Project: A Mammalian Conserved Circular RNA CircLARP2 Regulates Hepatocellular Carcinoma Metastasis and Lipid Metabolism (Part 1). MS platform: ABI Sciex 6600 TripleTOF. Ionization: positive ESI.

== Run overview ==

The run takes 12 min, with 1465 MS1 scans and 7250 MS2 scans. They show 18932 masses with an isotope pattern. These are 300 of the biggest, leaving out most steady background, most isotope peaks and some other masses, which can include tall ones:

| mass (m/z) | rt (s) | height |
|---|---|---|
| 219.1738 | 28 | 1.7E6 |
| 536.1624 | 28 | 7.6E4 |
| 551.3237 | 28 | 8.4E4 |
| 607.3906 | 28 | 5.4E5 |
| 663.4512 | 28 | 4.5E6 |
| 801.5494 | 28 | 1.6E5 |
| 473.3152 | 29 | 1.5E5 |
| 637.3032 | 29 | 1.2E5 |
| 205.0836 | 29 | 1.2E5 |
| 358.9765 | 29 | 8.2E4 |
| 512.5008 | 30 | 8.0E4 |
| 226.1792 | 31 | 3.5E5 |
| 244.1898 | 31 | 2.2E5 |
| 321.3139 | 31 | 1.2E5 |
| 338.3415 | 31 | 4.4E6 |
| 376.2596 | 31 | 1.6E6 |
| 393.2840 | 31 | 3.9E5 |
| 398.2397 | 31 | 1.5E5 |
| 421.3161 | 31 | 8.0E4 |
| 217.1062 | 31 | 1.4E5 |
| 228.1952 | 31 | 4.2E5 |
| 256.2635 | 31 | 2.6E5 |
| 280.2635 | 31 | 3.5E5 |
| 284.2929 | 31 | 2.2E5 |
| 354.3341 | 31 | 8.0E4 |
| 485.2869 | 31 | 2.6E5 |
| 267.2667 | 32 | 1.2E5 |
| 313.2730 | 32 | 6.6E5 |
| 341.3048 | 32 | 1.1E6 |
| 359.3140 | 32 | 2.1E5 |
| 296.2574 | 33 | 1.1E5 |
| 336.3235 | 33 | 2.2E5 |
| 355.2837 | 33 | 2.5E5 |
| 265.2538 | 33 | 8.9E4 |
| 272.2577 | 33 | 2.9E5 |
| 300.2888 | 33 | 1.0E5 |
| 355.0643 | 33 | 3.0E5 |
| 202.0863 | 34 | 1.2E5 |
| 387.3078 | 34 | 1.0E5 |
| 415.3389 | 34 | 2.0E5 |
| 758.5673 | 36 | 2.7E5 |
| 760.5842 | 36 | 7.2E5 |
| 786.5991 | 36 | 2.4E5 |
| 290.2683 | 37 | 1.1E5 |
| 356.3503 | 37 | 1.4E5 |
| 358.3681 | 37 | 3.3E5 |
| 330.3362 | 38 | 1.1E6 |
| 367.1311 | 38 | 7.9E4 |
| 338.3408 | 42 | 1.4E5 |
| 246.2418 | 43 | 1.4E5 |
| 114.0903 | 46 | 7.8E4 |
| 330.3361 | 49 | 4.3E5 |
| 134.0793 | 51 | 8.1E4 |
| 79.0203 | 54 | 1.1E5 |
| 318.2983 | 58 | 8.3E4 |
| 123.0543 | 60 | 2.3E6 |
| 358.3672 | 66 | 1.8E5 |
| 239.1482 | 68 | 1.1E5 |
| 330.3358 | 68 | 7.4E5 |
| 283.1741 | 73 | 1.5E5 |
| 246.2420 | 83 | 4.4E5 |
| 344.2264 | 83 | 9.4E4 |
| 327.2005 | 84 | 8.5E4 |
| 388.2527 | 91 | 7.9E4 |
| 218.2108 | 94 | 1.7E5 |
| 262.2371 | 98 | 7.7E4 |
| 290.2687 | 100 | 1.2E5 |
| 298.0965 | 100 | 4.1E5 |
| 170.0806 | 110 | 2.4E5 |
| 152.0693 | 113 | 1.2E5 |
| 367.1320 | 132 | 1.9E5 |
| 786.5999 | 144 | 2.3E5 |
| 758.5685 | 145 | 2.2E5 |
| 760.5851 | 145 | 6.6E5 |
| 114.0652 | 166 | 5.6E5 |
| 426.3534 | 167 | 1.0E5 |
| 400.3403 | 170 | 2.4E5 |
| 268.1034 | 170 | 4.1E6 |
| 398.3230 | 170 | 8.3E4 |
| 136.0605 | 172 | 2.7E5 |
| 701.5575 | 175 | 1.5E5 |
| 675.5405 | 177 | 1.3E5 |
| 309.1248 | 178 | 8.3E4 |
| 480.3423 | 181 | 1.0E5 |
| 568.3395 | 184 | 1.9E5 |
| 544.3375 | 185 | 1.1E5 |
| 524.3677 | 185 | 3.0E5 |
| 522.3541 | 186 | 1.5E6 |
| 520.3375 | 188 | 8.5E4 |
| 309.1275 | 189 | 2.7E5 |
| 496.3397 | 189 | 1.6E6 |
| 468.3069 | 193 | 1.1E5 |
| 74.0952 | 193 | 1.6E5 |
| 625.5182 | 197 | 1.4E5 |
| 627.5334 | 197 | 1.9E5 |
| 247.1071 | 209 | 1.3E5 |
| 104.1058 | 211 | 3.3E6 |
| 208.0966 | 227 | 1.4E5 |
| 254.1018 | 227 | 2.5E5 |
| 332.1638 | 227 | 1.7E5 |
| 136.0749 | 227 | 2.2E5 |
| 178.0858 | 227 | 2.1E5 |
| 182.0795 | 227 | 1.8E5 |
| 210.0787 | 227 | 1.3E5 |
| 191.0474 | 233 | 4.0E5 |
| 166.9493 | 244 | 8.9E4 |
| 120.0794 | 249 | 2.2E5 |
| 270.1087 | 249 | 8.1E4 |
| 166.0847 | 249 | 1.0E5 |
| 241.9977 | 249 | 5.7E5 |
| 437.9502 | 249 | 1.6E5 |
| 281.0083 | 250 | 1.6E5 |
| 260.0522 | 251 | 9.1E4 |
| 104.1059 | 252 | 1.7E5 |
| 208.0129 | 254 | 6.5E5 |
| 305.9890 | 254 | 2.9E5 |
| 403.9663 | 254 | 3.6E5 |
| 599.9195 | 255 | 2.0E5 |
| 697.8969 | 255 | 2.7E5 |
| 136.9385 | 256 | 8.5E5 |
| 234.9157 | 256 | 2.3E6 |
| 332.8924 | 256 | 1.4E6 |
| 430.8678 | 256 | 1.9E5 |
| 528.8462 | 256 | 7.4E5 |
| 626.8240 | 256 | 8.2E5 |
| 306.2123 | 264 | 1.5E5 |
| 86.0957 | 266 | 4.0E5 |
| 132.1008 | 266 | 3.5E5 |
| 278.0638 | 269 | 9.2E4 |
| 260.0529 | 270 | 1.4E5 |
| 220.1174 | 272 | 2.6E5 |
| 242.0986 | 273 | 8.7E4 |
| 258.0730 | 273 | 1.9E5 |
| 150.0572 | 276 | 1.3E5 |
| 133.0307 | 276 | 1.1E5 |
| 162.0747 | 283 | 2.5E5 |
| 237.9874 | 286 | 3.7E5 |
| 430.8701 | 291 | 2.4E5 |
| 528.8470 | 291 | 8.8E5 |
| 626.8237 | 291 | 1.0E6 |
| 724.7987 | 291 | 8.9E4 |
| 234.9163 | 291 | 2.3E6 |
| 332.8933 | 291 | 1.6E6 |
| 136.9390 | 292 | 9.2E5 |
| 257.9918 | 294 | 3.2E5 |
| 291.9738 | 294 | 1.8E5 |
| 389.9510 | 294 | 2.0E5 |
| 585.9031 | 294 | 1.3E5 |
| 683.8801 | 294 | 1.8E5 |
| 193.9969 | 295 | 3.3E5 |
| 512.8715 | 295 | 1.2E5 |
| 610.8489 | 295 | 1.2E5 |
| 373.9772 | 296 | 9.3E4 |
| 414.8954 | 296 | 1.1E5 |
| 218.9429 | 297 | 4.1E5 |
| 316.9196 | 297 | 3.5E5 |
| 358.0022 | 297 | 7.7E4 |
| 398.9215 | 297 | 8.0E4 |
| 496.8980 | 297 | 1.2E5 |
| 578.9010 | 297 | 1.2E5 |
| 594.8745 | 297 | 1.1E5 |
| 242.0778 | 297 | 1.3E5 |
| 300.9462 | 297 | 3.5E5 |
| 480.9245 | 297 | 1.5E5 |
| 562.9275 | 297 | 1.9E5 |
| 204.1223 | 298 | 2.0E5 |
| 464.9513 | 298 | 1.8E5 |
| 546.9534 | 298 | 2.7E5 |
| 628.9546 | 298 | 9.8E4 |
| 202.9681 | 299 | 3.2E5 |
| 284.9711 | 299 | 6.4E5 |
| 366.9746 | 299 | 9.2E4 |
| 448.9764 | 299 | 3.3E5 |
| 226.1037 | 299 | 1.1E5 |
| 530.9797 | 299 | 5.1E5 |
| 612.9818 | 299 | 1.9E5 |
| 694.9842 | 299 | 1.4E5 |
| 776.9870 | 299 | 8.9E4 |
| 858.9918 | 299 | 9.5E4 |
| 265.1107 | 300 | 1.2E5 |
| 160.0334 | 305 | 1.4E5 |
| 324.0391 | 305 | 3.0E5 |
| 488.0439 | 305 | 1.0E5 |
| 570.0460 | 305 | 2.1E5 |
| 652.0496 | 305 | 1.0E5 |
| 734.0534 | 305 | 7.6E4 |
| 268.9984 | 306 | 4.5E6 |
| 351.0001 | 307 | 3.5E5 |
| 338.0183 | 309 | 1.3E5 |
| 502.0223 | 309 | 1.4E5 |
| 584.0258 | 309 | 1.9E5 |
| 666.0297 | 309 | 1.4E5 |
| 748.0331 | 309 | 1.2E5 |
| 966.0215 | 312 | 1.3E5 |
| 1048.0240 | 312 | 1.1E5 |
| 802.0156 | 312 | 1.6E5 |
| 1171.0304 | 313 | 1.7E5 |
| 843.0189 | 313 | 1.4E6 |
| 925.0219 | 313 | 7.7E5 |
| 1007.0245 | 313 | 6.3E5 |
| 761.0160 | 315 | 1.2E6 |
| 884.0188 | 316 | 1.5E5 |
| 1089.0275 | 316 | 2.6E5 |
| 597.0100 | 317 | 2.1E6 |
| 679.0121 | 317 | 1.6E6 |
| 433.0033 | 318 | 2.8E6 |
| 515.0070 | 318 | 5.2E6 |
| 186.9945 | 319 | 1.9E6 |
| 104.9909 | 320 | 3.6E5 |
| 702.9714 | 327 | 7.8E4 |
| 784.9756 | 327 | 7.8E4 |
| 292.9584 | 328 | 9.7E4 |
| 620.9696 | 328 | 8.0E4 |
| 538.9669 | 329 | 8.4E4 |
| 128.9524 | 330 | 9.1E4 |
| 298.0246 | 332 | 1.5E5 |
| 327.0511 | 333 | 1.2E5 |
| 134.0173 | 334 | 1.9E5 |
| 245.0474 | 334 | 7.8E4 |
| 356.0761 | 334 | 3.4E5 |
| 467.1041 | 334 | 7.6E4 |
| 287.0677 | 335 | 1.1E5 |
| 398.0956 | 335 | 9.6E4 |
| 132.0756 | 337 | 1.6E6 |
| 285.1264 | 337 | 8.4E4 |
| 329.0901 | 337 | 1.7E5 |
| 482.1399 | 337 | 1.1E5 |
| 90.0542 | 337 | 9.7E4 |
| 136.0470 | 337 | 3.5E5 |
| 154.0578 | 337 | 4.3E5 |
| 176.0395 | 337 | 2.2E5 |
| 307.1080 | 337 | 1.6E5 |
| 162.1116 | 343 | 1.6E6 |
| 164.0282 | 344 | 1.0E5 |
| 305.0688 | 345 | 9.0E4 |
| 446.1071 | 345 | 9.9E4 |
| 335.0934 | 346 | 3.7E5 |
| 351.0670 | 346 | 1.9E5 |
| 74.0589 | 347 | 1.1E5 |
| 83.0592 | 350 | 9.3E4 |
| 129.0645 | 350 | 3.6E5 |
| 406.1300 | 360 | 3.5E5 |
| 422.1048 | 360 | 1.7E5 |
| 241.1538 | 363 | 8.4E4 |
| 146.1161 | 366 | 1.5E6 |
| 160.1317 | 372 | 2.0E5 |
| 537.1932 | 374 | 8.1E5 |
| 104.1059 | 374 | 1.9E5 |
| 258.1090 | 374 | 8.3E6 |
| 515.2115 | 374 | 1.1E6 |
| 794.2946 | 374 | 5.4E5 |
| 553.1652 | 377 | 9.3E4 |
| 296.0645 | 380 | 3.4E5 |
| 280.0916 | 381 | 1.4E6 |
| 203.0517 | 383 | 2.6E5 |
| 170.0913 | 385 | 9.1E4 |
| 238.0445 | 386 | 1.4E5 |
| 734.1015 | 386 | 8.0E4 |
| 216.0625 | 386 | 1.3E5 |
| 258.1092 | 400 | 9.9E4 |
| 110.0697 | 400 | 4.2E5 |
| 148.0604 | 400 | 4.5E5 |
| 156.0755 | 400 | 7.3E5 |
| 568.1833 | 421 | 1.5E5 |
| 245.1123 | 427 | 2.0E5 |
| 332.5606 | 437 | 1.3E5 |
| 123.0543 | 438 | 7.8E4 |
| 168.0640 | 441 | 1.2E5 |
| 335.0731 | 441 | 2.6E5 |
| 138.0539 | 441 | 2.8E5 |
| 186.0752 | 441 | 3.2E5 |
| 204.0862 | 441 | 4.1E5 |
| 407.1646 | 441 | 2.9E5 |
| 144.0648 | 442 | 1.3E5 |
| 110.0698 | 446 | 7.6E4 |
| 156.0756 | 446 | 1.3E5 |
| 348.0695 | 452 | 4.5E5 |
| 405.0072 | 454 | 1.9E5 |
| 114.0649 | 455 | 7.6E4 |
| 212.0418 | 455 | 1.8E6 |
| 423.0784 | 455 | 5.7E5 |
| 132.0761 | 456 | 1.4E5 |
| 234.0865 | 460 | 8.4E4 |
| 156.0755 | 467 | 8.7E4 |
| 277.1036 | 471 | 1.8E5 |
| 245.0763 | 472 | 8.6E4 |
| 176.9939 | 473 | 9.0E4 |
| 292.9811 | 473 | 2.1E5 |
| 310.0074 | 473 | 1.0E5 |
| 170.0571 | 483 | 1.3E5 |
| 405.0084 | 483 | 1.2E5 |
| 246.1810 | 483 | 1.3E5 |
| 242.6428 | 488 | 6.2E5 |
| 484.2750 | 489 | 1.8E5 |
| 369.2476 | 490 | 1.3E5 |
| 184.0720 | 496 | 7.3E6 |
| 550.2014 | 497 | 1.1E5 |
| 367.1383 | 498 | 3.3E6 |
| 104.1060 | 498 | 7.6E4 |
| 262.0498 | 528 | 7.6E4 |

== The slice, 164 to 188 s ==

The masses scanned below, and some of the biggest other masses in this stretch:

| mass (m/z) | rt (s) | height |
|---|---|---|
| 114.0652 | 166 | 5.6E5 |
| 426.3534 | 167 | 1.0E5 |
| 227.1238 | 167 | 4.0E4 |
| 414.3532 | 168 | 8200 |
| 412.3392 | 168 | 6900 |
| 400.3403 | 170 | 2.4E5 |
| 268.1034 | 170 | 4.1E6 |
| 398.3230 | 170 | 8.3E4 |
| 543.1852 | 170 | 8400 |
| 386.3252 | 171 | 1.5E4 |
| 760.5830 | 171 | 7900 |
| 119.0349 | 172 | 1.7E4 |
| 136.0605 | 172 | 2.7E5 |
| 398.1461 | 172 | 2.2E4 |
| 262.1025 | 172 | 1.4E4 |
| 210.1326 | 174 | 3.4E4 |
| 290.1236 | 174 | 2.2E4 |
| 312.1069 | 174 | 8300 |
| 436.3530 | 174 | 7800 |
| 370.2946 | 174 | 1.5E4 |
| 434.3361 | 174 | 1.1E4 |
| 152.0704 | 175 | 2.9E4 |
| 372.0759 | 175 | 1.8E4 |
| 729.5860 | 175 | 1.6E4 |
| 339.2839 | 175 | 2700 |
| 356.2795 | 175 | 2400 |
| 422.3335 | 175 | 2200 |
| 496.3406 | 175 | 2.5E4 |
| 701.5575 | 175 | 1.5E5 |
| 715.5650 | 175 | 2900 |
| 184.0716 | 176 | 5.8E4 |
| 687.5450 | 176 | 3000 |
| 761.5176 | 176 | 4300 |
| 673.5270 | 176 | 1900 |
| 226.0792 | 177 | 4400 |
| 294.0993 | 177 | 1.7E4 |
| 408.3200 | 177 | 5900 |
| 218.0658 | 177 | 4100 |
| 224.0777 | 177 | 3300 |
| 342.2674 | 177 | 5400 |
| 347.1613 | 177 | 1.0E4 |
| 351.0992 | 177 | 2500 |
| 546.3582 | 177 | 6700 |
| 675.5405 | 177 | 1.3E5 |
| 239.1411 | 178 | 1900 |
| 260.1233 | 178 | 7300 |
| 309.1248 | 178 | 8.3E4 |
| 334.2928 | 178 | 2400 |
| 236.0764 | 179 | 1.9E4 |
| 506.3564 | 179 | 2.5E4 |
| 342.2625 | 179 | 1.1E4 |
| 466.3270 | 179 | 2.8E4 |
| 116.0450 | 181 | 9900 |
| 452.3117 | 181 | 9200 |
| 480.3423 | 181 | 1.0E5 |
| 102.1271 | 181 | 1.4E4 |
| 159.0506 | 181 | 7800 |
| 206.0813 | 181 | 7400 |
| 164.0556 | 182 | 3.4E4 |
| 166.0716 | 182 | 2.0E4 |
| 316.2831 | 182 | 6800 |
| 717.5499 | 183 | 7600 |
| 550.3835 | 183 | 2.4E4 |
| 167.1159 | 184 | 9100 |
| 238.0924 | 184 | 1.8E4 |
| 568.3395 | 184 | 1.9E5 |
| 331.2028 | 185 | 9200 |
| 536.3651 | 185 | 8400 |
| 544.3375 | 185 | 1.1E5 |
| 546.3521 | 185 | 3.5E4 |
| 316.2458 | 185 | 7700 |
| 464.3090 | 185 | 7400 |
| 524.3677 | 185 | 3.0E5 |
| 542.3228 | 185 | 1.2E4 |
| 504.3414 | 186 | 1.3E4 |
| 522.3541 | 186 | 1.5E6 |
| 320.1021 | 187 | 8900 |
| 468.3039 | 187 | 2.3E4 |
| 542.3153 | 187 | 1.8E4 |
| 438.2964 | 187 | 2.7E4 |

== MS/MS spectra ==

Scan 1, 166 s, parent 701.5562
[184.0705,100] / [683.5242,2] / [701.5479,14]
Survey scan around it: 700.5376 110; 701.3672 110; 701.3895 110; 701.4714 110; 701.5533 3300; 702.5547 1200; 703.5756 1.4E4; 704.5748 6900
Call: The ion is C39H78N2O6P+. This scan alone may not settle the call.

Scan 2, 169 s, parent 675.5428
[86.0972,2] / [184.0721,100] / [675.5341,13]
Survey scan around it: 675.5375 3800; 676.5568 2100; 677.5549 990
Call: [M+H]+ of SM 32:1;O2, C37H75N2O6P (rule-based lipid annotation).
Assigned peaks: m/z 184.0721 C5H15NO4P+

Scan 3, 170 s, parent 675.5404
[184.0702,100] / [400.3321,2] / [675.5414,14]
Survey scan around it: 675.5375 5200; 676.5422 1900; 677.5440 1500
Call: The ion is C37H76N2O6P+.

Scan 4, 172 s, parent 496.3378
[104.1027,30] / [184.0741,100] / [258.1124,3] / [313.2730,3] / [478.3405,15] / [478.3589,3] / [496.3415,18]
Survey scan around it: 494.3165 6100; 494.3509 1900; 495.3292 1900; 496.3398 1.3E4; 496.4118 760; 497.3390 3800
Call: [M]+ of LPC 16:0, C24H51NO7P; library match, given at the level the spectrum supports. (lysophosphatidylcholine).
Assigned peaks: m/z 313.2730 C19H37O3+; m/z 496.3415 C24H51NO7P+ precursor

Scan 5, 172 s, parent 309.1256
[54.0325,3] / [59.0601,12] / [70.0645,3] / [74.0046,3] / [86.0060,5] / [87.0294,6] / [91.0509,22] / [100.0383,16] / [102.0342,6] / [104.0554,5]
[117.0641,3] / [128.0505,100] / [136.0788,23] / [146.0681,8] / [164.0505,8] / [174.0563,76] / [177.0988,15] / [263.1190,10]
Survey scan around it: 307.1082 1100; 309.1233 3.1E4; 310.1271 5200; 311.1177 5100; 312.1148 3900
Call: Likely benzylpenilloic acid, CC1(C)SC(CNC(=O)Cc2ccccc2)NC1C(=O)O (C15H20N2O3S, [M+H]+). Class: Carboxylic acids and derivatives.
Ranked candidates for C15H20N2O3S [M+H]+: 0.77 benzylpenilloic acid, CC1(C)SC(CNC(=O)Cc2ccccc2)NC1C(=O)O; 0.23 none of these
Assigned peaks: m/z 59.0601 C2H7N2+; m/z 86.0060 C3H4NS+; m/z 91.0509 C2H7N2O2+; m/z 100.0383 C4H6NO2+; m/z 102.0342 C7H4N+; m/z 128.0505 C9H6N+; m/z 136.0788 C5H14NOS+; m/z 263.1190 C14H19N2OS+ (CH2O2 lost)

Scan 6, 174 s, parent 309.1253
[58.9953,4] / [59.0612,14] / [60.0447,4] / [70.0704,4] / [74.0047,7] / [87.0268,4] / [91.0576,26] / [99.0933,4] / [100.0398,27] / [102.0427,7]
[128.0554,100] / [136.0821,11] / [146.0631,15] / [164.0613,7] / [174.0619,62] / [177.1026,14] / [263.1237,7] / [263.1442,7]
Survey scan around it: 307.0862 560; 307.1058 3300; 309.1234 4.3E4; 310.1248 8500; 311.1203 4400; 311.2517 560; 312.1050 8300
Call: The ion is C15H21N2O3S+. This scan alone may not settle the call. Much of the strong signal is not assigned to this ion.

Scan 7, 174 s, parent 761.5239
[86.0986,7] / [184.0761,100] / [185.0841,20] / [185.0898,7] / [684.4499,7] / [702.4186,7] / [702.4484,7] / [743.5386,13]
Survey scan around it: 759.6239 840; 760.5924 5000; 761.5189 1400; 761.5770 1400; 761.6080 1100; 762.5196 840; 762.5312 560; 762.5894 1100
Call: Likely the lipid SM 38:8;O3 (C43H73N2O7P, [M+H]+). This scan alone may not settle the call. The spectrum may be mixed.
Assigned peaks: m/z 184.0761 C12H10NO+; m/z 702.4484 C40H65NO7P+ (C3H9N lost)

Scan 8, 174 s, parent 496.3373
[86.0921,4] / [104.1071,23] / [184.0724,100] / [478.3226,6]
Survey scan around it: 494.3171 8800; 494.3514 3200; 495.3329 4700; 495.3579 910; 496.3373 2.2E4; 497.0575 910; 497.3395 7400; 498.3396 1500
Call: Lipid: LPC 16:0 (C24H50NO7P, [M+H]+).
Assigned peaks: m/z 104.1071 C5H14NO+; m/z 184.0724 C5H15NO4P+

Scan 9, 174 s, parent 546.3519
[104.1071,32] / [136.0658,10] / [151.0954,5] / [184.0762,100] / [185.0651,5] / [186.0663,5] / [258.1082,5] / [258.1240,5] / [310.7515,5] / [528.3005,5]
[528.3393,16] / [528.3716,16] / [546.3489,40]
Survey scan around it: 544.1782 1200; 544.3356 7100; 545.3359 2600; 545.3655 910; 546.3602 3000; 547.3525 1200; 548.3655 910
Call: A weak lead: LPC 20:3, C28H52NO7P, [M+H]+.
Assigned peaks: m/z 104.1071 C5H14NO+; m/z 151.0954 C6H15O4+; m/z 184.0762 C12H10NO+; m/z 258.1082 C8H21NO6P+; m/z 258.1240 C12H21NO3P+; m/z 528.3393 C28H51NO6P+ (H2O lost); m/z 546.3489 C28H53NO7P+ precursor

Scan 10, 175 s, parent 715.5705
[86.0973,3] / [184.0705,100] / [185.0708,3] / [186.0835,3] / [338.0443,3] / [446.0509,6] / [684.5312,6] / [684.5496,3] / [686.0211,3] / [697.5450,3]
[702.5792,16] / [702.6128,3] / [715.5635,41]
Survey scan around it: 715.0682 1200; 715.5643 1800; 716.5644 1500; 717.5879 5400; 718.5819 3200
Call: Best ion formula, uncertain: C40H80N2O6P+.

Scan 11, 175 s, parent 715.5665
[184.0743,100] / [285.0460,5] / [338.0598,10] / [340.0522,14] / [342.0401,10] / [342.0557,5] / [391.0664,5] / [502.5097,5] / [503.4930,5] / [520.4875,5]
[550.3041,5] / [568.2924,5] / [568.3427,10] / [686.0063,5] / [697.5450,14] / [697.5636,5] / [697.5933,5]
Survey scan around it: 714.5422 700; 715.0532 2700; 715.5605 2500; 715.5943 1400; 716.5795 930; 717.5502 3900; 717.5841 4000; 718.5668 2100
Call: A weak lead: SM 35:2;O2, C40H79N2O6P, [M+H]+. This scan alone may not settle the call. The spectrum may be mixed.
Assigned peaks: m/z 697.5636 C40H78N2O5P+ (H2O lost)

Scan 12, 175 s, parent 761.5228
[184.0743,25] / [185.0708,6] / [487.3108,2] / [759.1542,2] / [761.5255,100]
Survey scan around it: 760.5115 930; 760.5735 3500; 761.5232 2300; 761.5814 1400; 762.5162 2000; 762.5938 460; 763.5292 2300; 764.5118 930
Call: Likely the lipid SM 38:8;O3 (C43H73N2O7P, [M+H]+).
Assigned peaks: m/z 487.3108 C28H44N2O3P+; m/z 761.5255 C43H74N2O7P+ precursor

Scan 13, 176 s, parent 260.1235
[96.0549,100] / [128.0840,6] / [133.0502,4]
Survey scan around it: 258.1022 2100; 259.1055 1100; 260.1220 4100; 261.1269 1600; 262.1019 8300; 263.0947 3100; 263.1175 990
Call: No annotation.

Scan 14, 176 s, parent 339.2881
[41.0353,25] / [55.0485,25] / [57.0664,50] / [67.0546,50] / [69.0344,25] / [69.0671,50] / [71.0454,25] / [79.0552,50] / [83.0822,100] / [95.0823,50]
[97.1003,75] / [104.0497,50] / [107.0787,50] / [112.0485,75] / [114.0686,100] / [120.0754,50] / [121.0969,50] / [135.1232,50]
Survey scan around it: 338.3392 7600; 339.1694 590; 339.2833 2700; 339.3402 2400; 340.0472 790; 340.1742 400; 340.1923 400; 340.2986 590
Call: Best ion formula, uncertain: C21H39O3+. Possibly formed in the source. Much of the strong signal is not assigned to this ion.

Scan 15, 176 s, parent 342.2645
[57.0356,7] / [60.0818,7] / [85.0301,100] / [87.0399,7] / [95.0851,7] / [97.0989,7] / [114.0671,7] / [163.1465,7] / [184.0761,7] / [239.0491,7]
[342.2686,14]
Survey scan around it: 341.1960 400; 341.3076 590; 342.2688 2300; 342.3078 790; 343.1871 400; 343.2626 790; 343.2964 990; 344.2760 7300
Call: Best ion formula, uncertain: C19H36NO4+. This scan alone may not settle the call. Much of the strong signal is not assigned to this ion.

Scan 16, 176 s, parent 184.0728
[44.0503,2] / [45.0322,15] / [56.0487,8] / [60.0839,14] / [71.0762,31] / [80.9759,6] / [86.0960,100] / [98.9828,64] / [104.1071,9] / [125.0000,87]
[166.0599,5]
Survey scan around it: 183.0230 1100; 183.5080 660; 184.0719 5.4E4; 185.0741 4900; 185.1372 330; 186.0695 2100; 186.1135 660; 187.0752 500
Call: Putatively Phosphocholine (C5H15NO4P, [M]+): C[N+](C)(C)CCOP(=O)(O)O.
Assigned peaks: m/z 45.0322 C2H5O+; m/z 56.0487 C3H6N+; m/z 86.0960 C5H12N+ (H3PO4 lost); m/z 98.9828 H4O4P+ (C5H11N lost); m/z 104.1071 C5H14NO+ choline; m/z 125.0000 C2H6O4P+ (C3H9N lost)

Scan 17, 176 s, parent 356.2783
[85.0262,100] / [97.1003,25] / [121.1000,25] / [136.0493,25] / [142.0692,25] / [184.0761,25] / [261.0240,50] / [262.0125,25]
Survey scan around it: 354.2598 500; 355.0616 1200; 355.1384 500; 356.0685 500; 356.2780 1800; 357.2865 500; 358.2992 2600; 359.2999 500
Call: Best ion formula, uncertain: C20H38NO4+. Much of the strong signal is not assigned to this ion.

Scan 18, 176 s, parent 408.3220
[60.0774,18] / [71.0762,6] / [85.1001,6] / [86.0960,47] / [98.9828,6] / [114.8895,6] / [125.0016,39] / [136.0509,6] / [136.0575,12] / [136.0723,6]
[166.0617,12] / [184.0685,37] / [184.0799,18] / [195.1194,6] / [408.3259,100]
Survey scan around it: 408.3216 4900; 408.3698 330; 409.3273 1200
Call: The ion is C21H47NO4P+.

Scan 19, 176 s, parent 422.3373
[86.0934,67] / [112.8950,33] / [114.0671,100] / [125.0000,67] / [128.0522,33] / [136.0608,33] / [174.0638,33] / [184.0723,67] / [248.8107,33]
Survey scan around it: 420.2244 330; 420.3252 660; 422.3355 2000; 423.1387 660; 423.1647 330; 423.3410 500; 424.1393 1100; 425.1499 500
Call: The ion is C22H49NO4P+. This scan alone may not settle the call.

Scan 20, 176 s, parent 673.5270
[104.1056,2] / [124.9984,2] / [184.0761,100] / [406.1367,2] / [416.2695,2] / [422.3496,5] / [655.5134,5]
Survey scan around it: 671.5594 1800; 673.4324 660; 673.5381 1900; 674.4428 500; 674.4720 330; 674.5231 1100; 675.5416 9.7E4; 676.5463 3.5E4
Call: Likely formula C37H73N2O6P ([M+H]+, ion C37H74N2O6P+). Class: Sphingolipids.
Assigned peaks: m/z 184.0761 C12H10NO+; m/z 655.5134 C37H72N2O5P+ (H2O lost)

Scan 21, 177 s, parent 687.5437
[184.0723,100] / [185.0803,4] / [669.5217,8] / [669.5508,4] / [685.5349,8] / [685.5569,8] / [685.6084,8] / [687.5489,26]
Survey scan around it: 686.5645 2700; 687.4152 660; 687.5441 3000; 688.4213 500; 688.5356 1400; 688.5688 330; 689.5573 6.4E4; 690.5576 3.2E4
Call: Lipid: SM 33:2;O2 (C38H75N2O6P, [M+H]+).
Assigned peaks: m/z 184.0723 C5H15NO4P+; m/z 687.5489 C38H76N2O6P+ precursor

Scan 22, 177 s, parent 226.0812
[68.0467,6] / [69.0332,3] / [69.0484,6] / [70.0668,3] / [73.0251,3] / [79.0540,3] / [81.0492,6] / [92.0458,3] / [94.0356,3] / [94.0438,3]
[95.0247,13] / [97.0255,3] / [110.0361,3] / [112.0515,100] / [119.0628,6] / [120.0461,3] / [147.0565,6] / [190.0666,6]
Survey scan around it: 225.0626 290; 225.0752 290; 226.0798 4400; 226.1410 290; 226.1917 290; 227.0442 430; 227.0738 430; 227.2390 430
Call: [M+H]+ of C9H11N3O4; best candidate, uncertain: Ancitabine, N=c1ccn2c(n1)OC1C(O)C(CO)OC12.
Ranked candidates for C9H11N3O4 [M+H]+: 0.57 Ancitabine, N=c1ccn2c(n1)OC1C(O)C(CO)OC12; 0.08 3'-deoxy-3',4'-didehydro-cytidine, Nc1ccn(C2OC(CO)=CC2O)c(=O)n1; 0.08 N=c1ccn2c(n1)OCC1C(O)C(O)OC12; 0.07 N=c1ccn2c(n1)OC1C(CO)C(O)OC12; 0.20 none of these
Assigned peaks: m/z 95.0247 C4H3N2O+; m/z 147.0565 C8H7N2O+ (CH5NO3 lost)

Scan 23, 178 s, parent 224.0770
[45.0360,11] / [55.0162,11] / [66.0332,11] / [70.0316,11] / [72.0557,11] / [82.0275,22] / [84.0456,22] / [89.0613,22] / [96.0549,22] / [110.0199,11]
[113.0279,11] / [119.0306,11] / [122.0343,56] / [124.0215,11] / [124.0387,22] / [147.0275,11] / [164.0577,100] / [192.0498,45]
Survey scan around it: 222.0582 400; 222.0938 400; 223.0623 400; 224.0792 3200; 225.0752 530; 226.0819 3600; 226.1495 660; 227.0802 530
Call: Best ion formula, uncertain: C8H10N5O3+.
Ranked candidates for C8H9N5O3 [M+H]+: 0.10 methyl 2-(2-amino-6-oxo-1,7-dihydropurin-8-yl)acetate, COC(=O)Cc1nc2nc(N)[nH]c(=O)c2[nH]1; 0.03 2-amino-6-(methoxymethyl)-3,8-dihydropteridine-4,7-dione, COCc1nc2c(=O)[nH]c(N)nc2[nH]c1=O; 0.87 none of these
Assigned peaks: m/z 66.0332 C4H4N+; m/z 84.0456 C4H6NO+; m/z 96.0549 C4H6N3+; m/z 122.0343 C5H4N3O+; m/z 124.0387 C6H6NO2+; m/z 192.0498 C7H6N5O2+ (CH4O lost)

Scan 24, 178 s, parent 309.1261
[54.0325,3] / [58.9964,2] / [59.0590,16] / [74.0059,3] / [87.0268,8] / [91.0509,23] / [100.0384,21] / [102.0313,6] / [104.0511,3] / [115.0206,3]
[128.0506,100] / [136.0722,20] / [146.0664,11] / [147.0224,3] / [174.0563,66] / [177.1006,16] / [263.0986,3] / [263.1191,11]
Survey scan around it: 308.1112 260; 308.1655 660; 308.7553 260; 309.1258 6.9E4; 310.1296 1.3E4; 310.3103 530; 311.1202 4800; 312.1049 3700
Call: Likely benzylpenilloic acid, CC1(C)SC(CNC(=O)Cc2ccccc2)NC1C(=O)O (C15H20N2O3S, [M+H]+). Class: Carboxylic acids and derivatives.
Ranked candidates for C15H20N2O3S [M+H]+: 0.77 benzylpenilloic acid, CC1(C)SC(CNC(=O)Cc2ccccc2)NC1C(=O)O; 0.23 none of these
Assigned peaks: m/z 59.0590 C2H7N2+; m/z 87.0268 C4H7S+; m/z 91.0509 C2H7N2O2+; m/z 100.0384 C4H6NO2+; m/z 128.0506 C9H6N+; m/z 177.1006 C10H13N2O+; m/z 263.1191 C14H19N2OS+ (CH2O2 lost)

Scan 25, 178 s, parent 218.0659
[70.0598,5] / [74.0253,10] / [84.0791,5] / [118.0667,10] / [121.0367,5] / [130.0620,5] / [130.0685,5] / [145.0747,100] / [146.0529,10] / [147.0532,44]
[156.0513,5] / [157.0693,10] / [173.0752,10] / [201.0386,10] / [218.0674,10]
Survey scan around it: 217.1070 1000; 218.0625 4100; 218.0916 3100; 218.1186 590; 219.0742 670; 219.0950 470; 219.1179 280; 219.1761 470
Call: Best ion formula, uncertain: C9H8N5O2+. This ion alone may not settle the call. Much of the strong signal is not assigned to this ion.

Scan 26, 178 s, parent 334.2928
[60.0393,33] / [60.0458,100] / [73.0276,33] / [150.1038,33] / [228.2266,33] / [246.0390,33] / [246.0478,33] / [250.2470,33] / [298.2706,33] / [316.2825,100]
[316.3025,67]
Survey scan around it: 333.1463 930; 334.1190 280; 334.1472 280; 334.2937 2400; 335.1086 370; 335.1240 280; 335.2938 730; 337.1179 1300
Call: Best ion formula, uncertain: C18H40NO4+. This scan alone may not settle the call.

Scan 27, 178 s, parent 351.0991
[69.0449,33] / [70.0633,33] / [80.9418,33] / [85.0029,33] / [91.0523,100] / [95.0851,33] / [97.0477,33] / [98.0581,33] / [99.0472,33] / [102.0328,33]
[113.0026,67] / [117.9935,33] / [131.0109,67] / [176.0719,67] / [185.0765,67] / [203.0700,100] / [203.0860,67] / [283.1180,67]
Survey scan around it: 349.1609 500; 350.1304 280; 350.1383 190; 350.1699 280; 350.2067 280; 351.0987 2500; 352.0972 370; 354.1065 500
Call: Best ion formula, uncertain: C16H19N2O5S+.
Assigned peaks: m/z 69.0449 C3H5N2+; m/z 85.0029 C2HN2O2+; m/z 95.0851 C7H11+; m/z 102.0328 C7H4N+; m/z 176.0719 C10H10NO2+; m/z 203.0700 C12H11O3+; m/z 203.0860 C8H15N2O2S+

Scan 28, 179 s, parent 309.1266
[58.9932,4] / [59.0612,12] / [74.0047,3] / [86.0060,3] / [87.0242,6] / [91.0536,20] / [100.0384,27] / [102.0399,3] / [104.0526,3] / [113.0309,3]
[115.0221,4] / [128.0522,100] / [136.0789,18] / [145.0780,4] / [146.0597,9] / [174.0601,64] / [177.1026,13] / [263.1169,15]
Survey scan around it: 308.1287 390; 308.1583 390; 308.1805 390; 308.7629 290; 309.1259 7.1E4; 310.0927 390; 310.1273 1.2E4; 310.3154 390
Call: Likely benzylpenilloic acid, CC1(C)SC(CNC(=O)Cc2ccccc2)NC1C(=O)O (C15H20N2O3S, [M+H]+).
Ranked candidates for C15H20N2O3S [M+H]+: 0.78 benzylpenilloic acid, CC1(C)SC(CNC(=O)Cc2ccccc2)NC1C(=O)O; 0.22 none of these
Assigned peaks: m/z 59.0612 C2H7N2+; m/z 91.0536 C7H7+ benzyl/tropylium; m/z 100.0384 C4H6NO2+; m/z 128.0522 C6H10NS+; m/z 136.0789 C5H14NOS+; m/z 146.0597 C9H8NO+; m/z 177.1026 C10H13N2O+

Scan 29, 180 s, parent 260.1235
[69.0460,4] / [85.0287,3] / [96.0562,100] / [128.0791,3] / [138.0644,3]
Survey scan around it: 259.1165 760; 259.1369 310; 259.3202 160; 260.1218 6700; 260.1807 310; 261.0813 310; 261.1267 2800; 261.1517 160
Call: Unassigned.

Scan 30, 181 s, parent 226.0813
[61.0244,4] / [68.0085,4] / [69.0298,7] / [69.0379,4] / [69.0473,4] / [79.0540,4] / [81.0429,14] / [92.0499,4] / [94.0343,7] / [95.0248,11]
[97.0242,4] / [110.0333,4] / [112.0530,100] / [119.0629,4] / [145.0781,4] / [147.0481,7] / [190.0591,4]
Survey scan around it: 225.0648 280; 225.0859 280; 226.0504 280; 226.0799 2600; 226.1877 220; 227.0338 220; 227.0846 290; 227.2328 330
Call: The ion is C9H12N3O4+. This scan alone may not settle the call.
Ranked candidates for C9H11N3O4 [M+H]+: 0.14 3'-deoxy-3',4'-didehydro-cytidine, Nc1ccn(C2OC(CO)=CC2O)c(=O)n1; 0.14 Ancitabine, N=c1ccn2c(n1)OC1C(O)C(CO)OC12; 0.10 Nc1ccn(C2CC(O)C(C=O)O2)c(=O)n1; 0.62 none of these
Assigned peaks: m/z 95.0248 C4H3N2O+

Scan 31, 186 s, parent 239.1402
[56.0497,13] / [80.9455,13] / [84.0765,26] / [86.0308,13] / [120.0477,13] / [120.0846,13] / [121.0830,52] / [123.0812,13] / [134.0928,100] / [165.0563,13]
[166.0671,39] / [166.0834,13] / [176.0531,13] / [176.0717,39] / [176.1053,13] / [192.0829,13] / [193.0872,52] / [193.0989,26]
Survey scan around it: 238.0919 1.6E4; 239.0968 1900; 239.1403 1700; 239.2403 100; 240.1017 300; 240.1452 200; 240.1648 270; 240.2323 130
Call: By mass alone: 123.0812 C8H11O+, 56.0497 C3H6N+. The spectrum may be mixed.

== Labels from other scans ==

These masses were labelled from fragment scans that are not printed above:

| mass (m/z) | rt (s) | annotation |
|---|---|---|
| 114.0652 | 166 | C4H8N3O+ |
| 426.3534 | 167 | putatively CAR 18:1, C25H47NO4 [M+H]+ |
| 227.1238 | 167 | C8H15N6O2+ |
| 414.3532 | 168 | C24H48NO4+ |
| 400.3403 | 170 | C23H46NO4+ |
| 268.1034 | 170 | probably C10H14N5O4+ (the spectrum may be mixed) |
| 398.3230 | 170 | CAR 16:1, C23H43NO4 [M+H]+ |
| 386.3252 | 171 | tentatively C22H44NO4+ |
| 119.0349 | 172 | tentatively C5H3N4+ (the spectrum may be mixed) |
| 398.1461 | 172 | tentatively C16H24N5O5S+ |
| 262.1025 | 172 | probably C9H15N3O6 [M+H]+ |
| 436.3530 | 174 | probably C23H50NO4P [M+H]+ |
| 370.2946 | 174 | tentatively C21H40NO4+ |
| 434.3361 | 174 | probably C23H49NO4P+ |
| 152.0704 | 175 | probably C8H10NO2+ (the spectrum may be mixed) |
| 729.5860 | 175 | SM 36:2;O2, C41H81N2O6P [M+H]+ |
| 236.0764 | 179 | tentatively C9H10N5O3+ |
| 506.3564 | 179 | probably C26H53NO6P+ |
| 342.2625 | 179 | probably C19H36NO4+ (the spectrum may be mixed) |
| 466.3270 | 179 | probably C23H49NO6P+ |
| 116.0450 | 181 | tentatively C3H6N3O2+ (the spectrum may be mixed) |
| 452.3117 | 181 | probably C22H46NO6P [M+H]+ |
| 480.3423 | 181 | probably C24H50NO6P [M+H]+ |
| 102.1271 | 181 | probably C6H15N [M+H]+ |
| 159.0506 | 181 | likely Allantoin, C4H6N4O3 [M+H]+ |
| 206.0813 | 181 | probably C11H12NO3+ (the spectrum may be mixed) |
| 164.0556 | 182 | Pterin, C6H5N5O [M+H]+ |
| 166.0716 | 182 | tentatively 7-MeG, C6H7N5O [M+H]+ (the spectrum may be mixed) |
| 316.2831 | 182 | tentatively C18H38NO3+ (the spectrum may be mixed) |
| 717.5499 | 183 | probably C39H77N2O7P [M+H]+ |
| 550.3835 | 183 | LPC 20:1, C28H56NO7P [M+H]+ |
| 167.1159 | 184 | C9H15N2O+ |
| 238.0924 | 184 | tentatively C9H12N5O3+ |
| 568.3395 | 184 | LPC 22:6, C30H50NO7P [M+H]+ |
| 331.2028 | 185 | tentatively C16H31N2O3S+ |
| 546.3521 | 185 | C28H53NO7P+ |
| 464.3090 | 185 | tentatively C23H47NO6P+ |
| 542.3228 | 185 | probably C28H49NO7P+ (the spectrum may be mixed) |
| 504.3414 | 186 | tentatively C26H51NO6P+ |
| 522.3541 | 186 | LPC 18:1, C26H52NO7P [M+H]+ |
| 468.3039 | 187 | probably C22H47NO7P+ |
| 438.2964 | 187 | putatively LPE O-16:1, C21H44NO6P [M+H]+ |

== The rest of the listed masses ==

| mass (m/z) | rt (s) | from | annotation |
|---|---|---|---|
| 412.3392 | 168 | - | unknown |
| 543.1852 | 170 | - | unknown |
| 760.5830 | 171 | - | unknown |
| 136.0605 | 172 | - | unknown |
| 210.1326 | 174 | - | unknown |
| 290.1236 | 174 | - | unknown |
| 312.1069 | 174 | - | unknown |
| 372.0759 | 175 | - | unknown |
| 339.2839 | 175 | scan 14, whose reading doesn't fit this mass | unknown |
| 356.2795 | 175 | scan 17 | tentatively C20H38NO4+ (the spectrum may be mixed) |
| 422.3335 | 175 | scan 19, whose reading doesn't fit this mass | unknown |
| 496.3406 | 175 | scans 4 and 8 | putatively LPC 16:0, C24H51NO7P [M]+ |
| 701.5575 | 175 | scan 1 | probably C39H78N2O6P+ |
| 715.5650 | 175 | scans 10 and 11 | tentatively SM 35:2;O2, C40H79N2O6P [M+H]+ (the spectrum may be mixed) |
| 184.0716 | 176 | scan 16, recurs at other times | putatively Phosphocholine, C5H15NO4P [M]+ (perhaps background, or a peak's tail) |
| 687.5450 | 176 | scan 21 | SM 33:2;O2, C38H75N2O6P [M+H]+ |
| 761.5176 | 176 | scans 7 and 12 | likely SM 38:8;O3, C43H73N2O7P [M+H]+ (the spectrum may be mixed) |
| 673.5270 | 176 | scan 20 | probably C37H73N2O6P [M+H]+ |
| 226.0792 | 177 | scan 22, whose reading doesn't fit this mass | unknown |
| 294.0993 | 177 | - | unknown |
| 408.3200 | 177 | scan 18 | probably C21H47NO4P+ |
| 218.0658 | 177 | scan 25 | tentatively C9H8N5O2+ (the spectrum may be mixed) |
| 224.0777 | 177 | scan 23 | tentatively C8H10N5O3+ |
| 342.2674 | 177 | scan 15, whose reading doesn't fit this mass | unknown |
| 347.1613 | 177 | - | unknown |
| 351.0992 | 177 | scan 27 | tentatively C16H19N2O5S+ |
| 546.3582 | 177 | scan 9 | tentatively LPC 20:3, C28H52NO7P [M+H]+ |
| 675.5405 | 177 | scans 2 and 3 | SM 32:1;O2, C37H75N2O6P [M+H]+ |
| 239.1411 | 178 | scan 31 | unknown |
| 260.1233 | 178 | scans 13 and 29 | unknown |
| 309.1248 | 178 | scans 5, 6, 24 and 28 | likely benzylpenilloic acid, C15H20N2O3S [M+H]+ |
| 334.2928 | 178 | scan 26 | tentatively C18H40NO4+ |
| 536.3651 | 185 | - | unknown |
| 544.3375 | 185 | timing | probably [M+Na]+ of the molecule that gives 522.3541 (LPC 18:1) |
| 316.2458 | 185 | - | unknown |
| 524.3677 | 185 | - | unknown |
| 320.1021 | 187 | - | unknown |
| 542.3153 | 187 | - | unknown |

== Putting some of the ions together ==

- At 186 s, 2 masses probably come from one molecule, LPC 18:1 (C26H52NO7P): 522.3541 [M+H]+ and 544.3375 [M+Na]+.